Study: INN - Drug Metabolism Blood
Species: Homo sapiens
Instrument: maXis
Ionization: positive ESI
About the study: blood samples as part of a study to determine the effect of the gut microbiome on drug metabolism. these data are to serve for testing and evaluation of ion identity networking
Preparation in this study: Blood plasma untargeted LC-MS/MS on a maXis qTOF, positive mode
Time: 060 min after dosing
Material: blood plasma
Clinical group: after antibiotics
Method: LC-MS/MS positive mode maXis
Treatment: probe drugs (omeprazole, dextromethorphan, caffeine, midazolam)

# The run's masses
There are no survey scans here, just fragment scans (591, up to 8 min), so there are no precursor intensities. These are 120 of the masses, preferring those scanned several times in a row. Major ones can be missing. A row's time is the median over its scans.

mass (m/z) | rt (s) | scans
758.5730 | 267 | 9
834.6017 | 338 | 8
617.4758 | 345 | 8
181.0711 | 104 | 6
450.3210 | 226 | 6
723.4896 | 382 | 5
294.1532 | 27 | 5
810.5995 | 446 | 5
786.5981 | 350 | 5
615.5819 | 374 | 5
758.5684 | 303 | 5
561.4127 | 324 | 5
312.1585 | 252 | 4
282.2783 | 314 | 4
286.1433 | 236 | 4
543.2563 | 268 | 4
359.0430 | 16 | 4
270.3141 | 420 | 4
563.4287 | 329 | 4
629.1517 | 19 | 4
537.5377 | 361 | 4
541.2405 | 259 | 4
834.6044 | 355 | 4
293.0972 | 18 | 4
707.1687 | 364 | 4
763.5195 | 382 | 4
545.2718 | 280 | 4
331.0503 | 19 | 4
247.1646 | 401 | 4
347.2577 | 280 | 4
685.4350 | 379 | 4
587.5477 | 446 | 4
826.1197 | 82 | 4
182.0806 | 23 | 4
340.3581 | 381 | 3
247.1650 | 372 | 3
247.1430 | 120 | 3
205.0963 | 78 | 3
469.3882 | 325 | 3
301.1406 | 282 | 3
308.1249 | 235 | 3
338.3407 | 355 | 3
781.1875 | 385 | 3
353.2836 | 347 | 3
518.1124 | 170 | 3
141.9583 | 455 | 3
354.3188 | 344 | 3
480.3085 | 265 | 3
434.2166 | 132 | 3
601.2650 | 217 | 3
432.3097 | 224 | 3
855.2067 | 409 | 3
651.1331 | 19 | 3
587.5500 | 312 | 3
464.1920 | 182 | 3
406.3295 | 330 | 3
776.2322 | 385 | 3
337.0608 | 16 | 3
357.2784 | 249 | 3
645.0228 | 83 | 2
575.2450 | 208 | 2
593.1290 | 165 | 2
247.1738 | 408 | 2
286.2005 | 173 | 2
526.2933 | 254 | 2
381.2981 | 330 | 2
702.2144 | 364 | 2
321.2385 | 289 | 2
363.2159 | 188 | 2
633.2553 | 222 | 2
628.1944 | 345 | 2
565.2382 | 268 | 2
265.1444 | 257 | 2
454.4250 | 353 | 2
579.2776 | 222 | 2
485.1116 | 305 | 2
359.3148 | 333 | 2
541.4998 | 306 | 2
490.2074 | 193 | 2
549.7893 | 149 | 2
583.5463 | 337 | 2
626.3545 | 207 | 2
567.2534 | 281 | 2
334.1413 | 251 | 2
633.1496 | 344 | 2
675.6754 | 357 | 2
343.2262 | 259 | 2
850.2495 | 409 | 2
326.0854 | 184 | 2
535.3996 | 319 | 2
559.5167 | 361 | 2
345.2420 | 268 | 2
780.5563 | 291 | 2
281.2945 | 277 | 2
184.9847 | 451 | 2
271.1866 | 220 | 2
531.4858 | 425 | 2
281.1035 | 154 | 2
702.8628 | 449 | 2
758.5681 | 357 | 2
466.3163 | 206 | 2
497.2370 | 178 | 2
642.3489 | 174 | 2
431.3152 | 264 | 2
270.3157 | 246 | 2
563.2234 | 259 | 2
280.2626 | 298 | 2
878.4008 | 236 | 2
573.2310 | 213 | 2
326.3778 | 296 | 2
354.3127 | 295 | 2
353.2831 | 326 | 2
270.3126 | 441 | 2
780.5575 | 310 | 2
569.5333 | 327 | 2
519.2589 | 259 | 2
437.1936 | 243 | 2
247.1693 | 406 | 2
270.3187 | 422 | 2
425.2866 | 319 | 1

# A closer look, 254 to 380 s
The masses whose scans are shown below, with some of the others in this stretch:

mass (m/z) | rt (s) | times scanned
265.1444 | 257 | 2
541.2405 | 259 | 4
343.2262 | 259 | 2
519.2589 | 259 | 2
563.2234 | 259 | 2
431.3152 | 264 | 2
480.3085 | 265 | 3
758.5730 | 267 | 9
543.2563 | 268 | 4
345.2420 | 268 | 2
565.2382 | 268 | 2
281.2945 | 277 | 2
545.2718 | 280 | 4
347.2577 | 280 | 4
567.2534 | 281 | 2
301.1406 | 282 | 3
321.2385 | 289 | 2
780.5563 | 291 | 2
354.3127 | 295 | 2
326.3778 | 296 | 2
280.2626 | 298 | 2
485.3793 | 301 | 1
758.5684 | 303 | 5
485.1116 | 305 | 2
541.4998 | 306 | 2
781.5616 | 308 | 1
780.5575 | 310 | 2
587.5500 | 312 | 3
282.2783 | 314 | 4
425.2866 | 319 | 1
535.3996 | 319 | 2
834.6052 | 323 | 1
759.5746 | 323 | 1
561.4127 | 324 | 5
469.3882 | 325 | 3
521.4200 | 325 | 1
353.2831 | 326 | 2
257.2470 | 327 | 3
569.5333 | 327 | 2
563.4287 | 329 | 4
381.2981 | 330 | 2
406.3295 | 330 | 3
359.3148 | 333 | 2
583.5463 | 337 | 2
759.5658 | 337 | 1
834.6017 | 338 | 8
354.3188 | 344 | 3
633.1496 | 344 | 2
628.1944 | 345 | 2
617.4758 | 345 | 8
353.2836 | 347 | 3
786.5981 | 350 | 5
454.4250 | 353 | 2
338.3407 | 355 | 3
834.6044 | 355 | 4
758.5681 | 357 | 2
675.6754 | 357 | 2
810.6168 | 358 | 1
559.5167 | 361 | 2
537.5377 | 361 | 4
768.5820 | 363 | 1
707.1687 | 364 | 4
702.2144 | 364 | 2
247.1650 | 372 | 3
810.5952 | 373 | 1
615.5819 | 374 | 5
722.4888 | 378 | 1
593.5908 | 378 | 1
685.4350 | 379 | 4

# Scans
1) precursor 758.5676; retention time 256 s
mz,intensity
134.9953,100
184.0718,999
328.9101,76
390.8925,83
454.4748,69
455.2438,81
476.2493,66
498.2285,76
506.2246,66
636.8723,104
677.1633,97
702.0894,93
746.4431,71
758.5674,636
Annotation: Lipid: PC 34:2 (C42H80NO8P, [M+H]+). Only the total of carbons and double bonds is known.
Peak formulas, by exact mass: 184.0718 = C5H15NO4P+ | 758.5674 = C42H81NO8P+ precursor

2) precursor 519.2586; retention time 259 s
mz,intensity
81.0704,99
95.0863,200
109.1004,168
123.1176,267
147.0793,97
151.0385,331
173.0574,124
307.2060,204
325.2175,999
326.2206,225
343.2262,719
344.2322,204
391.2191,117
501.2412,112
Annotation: Best ion formula, uncertain: C28H39O9+. Another ion of the same compound would help confirm this.
Peak formulas, by exact mass: 81.0704 = C6H9+ | 95.0863 = C7H11+ | 109.1004 = C8H13+ | 123.1176 = C9H15+ | 147.0793 = C10H11O+ | 151.0385 = C8H7O3+ | 307.2060 = C22H27O+ | 325.2175 = C22H29O2+ | 343.2262 = C22H31O3+

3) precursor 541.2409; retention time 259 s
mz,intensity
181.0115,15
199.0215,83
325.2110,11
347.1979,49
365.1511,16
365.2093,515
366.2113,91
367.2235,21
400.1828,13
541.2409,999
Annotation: Ion C28H38NaO9+, likely [M+Na]+ of C28H38O9; structure open.
Peak formulas, by exact mass: 365.2093 = C22H30NaO3+ | 541.2409 = C28H38NaO9+ precursor

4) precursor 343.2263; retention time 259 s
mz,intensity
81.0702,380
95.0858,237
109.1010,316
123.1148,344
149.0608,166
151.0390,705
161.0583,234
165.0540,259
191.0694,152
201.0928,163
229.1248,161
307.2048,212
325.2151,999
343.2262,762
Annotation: Composition C22H31O3+; not identified further.
Peak formulas, by exact mass: 81.0702 = C6H9+ | 95.0858 = C7H11+ | 109.1010 = C8H13+ | 149.0608 = C9H9O2+ | 151.0390 = C8H7O3+ | 161.0583 = C10H9O2+ | 165.0540 = C9H9O3+ | 191.0694 = C11H11O3+ | 201.0928 = C13H13O2+ | 229.1248 = C15H17O2+ | 307.2048 = C22H27O+ | 325.2151 = C22H29O2+ | 343.2262 = C22H31O3+ precursor

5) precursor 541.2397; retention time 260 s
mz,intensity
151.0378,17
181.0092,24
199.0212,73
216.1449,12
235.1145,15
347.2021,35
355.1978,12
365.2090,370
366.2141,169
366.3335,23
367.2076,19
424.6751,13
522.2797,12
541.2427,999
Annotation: Ion C28H38NaO9+, likely [M+Na]+ of C28H38O9; structure open.
Peak formulas, by exact mass: 181.0092 = C6H6NaO5+ | 199.0212 = C6H8NaO6+ | 235.1145 = C17H15O+ | 365.2090 = C22H30NaO3+ | 541.2427 = C28H38NaO9+ precursor

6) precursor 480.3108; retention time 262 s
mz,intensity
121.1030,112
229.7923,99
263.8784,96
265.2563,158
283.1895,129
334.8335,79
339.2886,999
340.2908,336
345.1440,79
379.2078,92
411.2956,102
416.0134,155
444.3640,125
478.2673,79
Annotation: Fragments are those of a lysophosphatidylethanolamine. Mass fits LPE 18:1, C23H46NO7P, as [M+H]+.
Peak formulas, by exact mass: 121.1030 = C9H13+ | 283.1895 = C16H27O4+ | 339.2886 = C21H39O3+

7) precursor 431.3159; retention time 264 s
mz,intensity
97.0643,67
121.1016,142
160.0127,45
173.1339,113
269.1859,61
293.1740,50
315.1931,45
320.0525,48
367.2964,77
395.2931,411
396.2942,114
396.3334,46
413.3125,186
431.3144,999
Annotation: Composition C27H43O4+; not identified further.
Peak formulas, by exact mass: 97.0643 = C6H9O+ | 121.1016 = C9H13+ | 173.1339 = C13H17+ | 293.1740 = C17H25O4+ | 315.1931 = C20H27O3+ | 367.2964 = C26H39O+ | 395.2931 = C27H39O2+ | 431.3144 = C27H43O4+ precursor

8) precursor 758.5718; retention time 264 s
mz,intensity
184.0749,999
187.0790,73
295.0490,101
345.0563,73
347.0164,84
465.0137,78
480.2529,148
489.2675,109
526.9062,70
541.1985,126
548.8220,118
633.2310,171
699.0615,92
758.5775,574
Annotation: [M+H]+ of PC 34:2, C42H80NO8P (rule-based lipid annotation).

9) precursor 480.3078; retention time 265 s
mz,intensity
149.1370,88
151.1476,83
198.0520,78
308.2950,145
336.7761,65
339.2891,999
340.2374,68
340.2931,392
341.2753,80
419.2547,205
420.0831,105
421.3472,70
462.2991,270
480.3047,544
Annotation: lysophosphatidylethanolamine; LPE 18:1; C23H46NO7P; [M+H]+.
Peak formulas, by exact mass: 151.1476 = C11H19+ | 198.0520 = C5H13NO5P+ | 308.2950 = C20H38NO+ | 339.2891 = C21H39O3+ | 419.2547 = C21H40O6P+ | 462.2991 = C23H45NO6P+ | 480.3047 = C23H47NO7P+ precursor

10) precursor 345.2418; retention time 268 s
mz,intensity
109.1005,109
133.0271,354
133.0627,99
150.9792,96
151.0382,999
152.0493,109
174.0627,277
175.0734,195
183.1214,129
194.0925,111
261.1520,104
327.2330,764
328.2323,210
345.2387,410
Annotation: Ion C22H33O3+, likely [M+H]+ of C22H32O3; structure open.
Chance of each structure for C22H32O3 [M+H]+: anacardic acid diene, CCCC=CCC=CCCCCCCCc1cccc(O)c1C(=O)O, p=0.22 | 2-hydroxy-6-pentadec-8-ynylbenzoic acid, CCCCCCC#CCCCCCCCc1cccc(O)c1C(=O)O, p=0.04 | CCCCCC=CCC=CCCCCCc1cccc(O)c1C(=O)O (in silico), p=0.03 | other, p=0.71
Peak formulas, by exact mass: 109.1005 = C8H13+ | 133.0271 = C8H5O2+ | 151.0382 = C8H7O3+ | 175.0734 = C11H11O2+ | 327.2330 = C22H31O2+ | 345.2387 = C22H33O3+ precursor

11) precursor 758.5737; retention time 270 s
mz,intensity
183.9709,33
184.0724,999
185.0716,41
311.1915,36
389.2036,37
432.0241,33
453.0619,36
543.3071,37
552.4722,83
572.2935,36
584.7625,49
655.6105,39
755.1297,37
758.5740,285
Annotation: Fragments are those of a phosphatidylcholine. Mass fits PC 34:2, C42H80NO8P, as [M+H]+. Sum composition; the individual chains are not resolved.
Peak formulas, by exact mass: 184.0724 = C5H15NO4P+ | 552.4722 = C30H67NO5P+ | 758.5740 = C42H81NO8P+ precursor

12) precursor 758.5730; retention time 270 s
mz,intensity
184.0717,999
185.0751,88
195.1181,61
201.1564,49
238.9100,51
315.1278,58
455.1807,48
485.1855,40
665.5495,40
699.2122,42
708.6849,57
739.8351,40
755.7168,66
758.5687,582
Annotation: Lipid: PC 34:2 (C42H80NO8P, [M+H]+).
Peak formulas, by exact mass: 184.0717 = C5H15NO4P+ | 195.1181 = C15H15+ | 665.5495 = C37H78O7P+ | 758.5687 = C42H81NO8P+ precursor

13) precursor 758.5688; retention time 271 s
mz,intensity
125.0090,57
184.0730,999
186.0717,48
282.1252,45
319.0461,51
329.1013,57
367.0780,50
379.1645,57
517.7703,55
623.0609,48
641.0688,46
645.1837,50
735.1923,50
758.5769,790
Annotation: Fragments are those of a phosphatidylcholine. Mass fits PC 34:2, C42H80NO8P, as [M+H]+.
Peak formulas, by exact mass: 184.0730 = C5H15NO4P+ | 758.5769 = C42H81NO8P+ precursor

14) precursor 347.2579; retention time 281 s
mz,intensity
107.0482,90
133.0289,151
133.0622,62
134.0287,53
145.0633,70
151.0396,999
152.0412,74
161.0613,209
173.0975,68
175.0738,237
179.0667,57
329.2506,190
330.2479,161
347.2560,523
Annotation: C22H34O3, [M+H]+: Ginkgolic acid or an isomer (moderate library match). c1(CCCCCCCC=CCCCCCC)cccc(O)c1C(=O)O The spectrum does not place double bonds or branches. Compound class: Benzenoids / Benzene and substituted derivatives.
Peak formulas, by exact mass: 107.0482 = C7H7O+ | 133.0289 = C8H5O2+ | 145.0633 = C10H9O+ | 151.0396 = C8H7O3+ | 161.0613 = C10H9O2+ | 173.0975 = C12H13O+ | 175.0738 = C11H11O2+ | 329.2506 = C22H33O2+ | 347.2560 = C22H35O3+ precursor

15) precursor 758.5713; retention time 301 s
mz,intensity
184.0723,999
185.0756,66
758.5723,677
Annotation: [M+H]+ of PC 34:2, C42H80NO8P (rule-based lipid annotation).
Peak formulas, by exact mass: 184.0723 = C5H15NO4P+ | 758.5723 = C42H81NO8P+ precursor

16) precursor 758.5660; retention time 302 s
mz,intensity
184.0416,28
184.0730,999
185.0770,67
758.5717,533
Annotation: PC 34:2, C42H80NO8P, [M+H]+; phosphatidylcholine by its class-specific fragments.
Peak formulas, by exact mass: 184.0730 = C5H15NO4P+ | 758.5717 = C42H81NO8P+ precursor

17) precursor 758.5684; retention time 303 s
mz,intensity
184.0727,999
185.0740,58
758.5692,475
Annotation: PC 34:2, C42H80NO8P, [M+H]+; phosphatidylcholine by its class-specific fragments.
Peak formulas, by exact mass: 184.0727 = C5H15NO4P+ | 758.5692 = C42H81NO8P+ precursor

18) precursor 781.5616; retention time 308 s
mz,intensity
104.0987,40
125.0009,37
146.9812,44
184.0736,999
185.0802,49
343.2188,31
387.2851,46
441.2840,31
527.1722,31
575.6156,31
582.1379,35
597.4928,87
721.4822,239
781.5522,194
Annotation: A weak lead: PC 36:5, C44H78NO8P, [M+H]+. The selected precursor is its M+1 isotope peak.

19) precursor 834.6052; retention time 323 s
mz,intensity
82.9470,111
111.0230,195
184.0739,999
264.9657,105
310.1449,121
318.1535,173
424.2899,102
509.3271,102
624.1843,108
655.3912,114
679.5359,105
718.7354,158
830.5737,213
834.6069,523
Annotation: Level 3: PC 40:6 | C48H84NO8P | [M+H]+.
Peak formulas, by exact mass: 509.3271 = C25H50O8P+ | 834.6069 = C48H85NO8P+ precursor

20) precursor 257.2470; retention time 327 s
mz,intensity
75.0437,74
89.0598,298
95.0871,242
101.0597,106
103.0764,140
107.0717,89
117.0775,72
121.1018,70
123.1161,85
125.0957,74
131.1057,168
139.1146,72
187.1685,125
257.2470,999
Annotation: Ion C16H33O2+, likely [M+H]+ of C16H32O2; structure open. Likely class: Fatty Acyls.
Chance of each structure for C16H32O2 [M+H]+: Methyl pentadecanoate, CCCCCCCCCCCCCCC(=O)OC, p=0.34 | other, p=0.66
Peak formulas, by exact mass: 75.0437 = C3H7O2+ | 95.0871 = C7H11+ | 101.0597 = C5H9O2+ | 103.0764 = C5H11O2+ | 121.1018 = C9H13+ | 123.1161 = C9H15+ | 125.0957 = C8H13O+ | 131.1057 = C7H15O2+ | 187.1685 = C11H23O2+ | 257.2470 = C16H33O2+ precursor

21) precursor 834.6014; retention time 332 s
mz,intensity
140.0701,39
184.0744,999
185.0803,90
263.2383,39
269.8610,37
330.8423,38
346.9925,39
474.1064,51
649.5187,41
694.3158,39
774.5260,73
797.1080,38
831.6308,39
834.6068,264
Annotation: PC 40:6, C48H84NO8P, [M+H]+; phosphatidylcholine by its class-specific fragments.

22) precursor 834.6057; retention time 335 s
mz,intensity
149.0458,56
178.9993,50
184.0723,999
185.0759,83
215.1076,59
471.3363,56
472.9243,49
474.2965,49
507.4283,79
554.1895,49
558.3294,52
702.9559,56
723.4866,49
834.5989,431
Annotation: PC 40:6, C48H84NO8P, [M+H]+; phosphatidylcholine by its class-specific fragments.
Peak formulas, by exact mass: 149.0458 = C5H9O5+ | 184.0723 = C5H15NO4P+ | 215.1076 = C14H15O2+ | 474.2965 = C24H45NO6P+ | 834.5989 = C48H85NO8P+ precursor

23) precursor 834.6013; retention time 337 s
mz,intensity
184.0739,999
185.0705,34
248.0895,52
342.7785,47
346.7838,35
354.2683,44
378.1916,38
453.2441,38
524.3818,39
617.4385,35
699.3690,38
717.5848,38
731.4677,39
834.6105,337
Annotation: Level 3: PC 40:6 | C48H84NO8P | [M+H]+.

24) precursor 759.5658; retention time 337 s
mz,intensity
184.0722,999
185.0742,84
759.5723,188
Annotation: Best ion formula, uncertain: C41H80N2O8P+.
Peak formulas, by exact mass: 184.0722 = C5H15NO4P+ | 759.5723 = C41H80N2O8P+ precursor

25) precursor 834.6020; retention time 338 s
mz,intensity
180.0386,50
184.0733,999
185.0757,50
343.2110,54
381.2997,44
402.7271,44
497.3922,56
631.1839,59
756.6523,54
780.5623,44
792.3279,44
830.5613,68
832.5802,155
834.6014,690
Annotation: Lipid: PC 40:6 (C48H84NO8P, [M+H]+).
Peak formulas, by exact mass: 184.0733 = C5H15NO4P+ | 381.2997 = C23H41O4+ | 780.5623 = C48H79NO5P+ | 834.6014 = C48H85NO8P+ precursor

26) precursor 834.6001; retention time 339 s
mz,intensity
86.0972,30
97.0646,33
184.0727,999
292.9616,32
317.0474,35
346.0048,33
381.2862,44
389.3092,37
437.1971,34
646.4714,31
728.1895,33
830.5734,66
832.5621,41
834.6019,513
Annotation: Fragments are those of a phosphatidylcholine. Mass fits PC 40:6, C48H84NO8P, as [M+H]+.
Peak formulas, by exact mass: 184.0727 = C5H15NO4P+ | 834.6019 = C48H85NO8P+ precursor

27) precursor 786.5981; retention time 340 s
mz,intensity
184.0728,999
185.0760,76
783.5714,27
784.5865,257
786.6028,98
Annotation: Level 3: PC 36:2 | C44H84NO8P | [M+H]+.
Peak formulas, by exact mass: 184.0728 = C5H15NO4P+ | 786.6028 = C44H85NO8P+ precursor

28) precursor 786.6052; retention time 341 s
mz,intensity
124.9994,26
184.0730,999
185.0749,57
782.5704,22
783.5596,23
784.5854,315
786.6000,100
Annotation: Lipid: PC 36:2 (C44H84NO8P, [M+H]+).
Peak formulas, by exact mass: 184.0730 = C5H15NO4P+ | 786.6000 = C44H85NO8P+ precursor

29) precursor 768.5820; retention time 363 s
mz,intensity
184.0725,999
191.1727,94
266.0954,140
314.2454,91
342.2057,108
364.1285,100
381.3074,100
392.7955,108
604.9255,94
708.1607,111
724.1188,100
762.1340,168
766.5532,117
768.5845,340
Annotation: A weak lead: PC O-36:4, C44H82NO7P, [M+H]+. This scan alone may not settle the call.
Peak formulas, by exact mass: 184.0725 = C5H15NO4P+ | 768.5845 = C44H83NO7P+ precursor

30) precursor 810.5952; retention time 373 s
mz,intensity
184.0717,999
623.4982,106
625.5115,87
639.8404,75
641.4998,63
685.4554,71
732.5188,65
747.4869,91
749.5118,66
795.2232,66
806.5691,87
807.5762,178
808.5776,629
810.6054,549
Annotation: Probably PC 38:4, C46H84NO8P, as [M+H]+.
Peak formulas, by exact mass: 184.0717 = C5H15NO4P+ | 623.4982 = C34H72O7P+ | 625.5115 = C34H74O7P+ | 810.6054 = C46H85NO8P+ precursor

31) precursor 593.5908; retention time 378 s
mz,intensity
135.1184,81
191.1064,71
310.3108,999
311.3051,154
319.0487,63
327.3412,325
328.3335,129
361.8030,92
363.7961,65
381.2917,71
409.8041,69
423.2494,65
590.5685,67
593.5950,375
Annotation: Tentatively CCCCCCCCCCCCCCCCCC(=O)NCCNC(=O)CCCCCCCCCCCCCCCCC or a related isomer (C38H76N2O2, [M+H]+). Likely class: Fatty Acyls. This scan alone may not settle the call.
Peak formulas, by exact mass: 135.1184 = C10H15+ | 310.3108 = C20H40NO+ | 311.3051 = C19H39N2O+ | 593.5950 = C38H77N2O2+ precursor

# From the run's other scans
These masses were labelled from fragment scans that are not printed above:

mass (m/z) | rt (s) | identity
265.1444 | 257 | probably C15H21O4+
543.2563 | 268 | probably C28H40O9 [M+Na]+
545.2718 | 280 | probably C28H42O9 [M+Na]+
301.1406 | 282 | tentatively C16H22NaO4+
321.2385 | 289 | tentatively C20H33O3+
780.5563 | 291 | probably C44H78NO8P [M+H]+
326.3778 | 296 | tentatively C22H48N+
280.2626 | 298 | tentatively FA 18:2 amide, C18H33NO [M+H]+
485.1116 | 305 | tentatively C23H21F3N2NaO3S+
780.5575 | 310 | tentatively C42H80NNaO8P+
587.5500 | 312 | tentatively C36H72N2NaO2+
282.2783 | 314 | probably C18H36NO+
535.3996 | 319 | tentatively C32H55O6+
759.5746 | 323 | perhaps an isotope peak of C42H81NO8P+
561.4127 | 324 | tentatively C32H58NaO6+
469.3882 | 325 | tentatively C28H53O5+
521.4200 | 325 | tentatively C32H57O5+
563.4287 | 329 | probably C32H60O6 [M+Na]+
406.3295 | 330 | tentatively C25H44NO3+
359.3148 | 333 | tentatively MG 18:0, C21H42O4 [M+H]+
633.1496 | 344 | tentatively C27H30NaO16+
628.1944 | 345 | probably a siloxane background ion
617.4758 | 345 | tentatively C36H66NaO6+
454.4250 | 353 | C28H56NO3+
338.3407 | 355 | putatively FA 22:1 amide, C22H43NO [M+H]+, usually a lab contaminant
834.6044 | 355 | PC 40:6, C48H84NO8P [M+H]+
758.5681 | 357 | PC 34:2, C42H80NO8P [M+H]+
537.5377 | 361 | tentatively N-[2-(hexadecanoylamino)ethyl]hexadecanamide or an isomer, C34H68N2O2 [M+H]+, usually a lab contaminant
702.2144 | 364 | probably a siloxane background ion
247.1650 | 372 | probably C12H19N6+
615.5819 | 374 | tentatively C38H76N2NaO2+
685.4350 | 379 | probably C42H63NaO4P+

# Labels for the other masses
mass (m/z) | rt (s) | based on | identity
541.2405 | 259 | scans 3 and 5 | probably C28H38O9 [M+Na]+
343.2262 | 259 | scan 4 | C22H31O3+
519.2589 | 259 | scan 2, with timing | probably [M+H]+ of the molecule that gives 541.2405 (C28H38O9)
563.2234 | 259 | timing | probably [M+2Na-H]+ of the molecule that gives 541.2405 (C28H38O9)
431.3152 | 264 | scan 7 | C27H43O4+
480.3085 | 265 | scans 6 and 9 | LPE 18:1, C23H46NO7P [M+H]+
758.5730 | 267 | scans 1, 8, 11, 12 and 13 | PC 34:2, C42H80NO8P [M+H]+
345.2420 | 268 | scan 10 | probably C22H32O3 [M+H]+
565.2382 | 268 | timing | probably [M+2Na-H]+ of the molecule that gives 543.2563 (C28H40O9)
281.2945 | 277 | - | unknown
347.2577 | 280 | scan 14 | tentatively Ginkgolic acid or an isomer, C22H34O3 [M+H]+
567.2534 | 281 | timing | probably [M+2Na-H]+ of the molecule that gives 545.2718 (C28H42O9)
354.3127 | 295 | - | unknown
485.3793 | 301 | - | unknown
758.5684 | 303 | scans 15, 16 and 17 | PC 34:2, C42H80NO8P [M+H]+
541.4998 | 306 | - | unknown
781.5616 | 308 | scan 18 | perhaps an isotope peak of C44H79NO8P+
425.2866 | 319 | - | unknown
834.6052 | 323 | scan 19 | PC 40:6, C48H84NO8P [M+H]+
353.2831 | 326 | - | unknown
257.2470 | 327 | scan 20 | probably C16H32O2 [M+H]+
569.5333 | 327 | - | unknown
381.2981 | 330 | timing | probably [M+Na]+ of the molecule that gives 359.3148 (tentatively MG 18:0)
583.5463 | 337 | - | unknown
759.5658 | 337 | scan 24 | tentatively C41H80N2O8P+
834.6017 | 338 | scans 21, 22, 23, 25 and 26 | PC 40:6, C48H84NO8P [M+H]+
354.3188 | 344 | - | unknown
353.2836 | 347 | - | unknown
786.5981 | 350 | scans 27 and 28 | PC 36:2, C44H84NO8P [M+H]+
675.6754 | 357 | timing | probably [2M+H]+ of the molecule that gives 338.3407 (putatively FA 22:1 amide), usually a lab contaminant
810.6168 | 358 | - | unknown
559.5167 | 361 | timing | probably [M+Na]+ of the molecule that gives 537.5377 (tentatively N-[2-(hexadecanoylamino)ethyl]hexadecanamide or an isomer), usually a lab contaminant
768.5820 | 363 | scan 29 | tentatively PC O-36:4, C44H82NO7P [M+H]+
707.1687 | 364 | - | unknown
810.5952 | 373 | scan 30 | likely PC 38:4, C46H84NO8P [M+H]+
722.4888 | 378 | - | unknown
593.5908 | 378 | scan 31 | tentatively CCCCCCCCCCCCCCCCCC(=O)NCCNC(=O)CCCCCCCCCCCCCCCCC or an isomer, C38H76N2O2 [M+H]+, usually a lab contaminant

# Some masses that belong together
- At 259 s, 3 masses probably come from one molecule, C28H38O9: 541.2405 [M+Na]+, 519.2589 [M+H]+ and 563.2234 [M+2Na-H]+.
- At 268 s, 2 masses probably come from one molecule, C28H40O9: 543.2563 [M+Na]+ and 565.2382 [M+2Na-H]+.
- At 280 s, 2 masses probably come from one molecule, C28H42O9: 545.2718 [M+Na]+ and 567.2534 [M+2Na-H]+.
- At 333 s, 2 masses probably come from one molecule, tentatively MG 18:0 (C21H42O4): 359.3148 [M+H]+ and 381.2981 [M+Na]+.
- At 355 s, 2 masses probably come from one molecule, putatively FA 22:1 amide (C22H43NO), usually a lab contaminant: 338.3407 [M+H]+ and 675.6754 [2M+H]+.
- At 361 s, 2 masses probably come from one molecule, tentatively N-[2-(hexadecanoylamino)ethyl]hexadecanamide or an isomer (C34H68N2O2), usually a lab contaminant: 537.5377 [M+H]+ and 559.5167 [M+Na]+.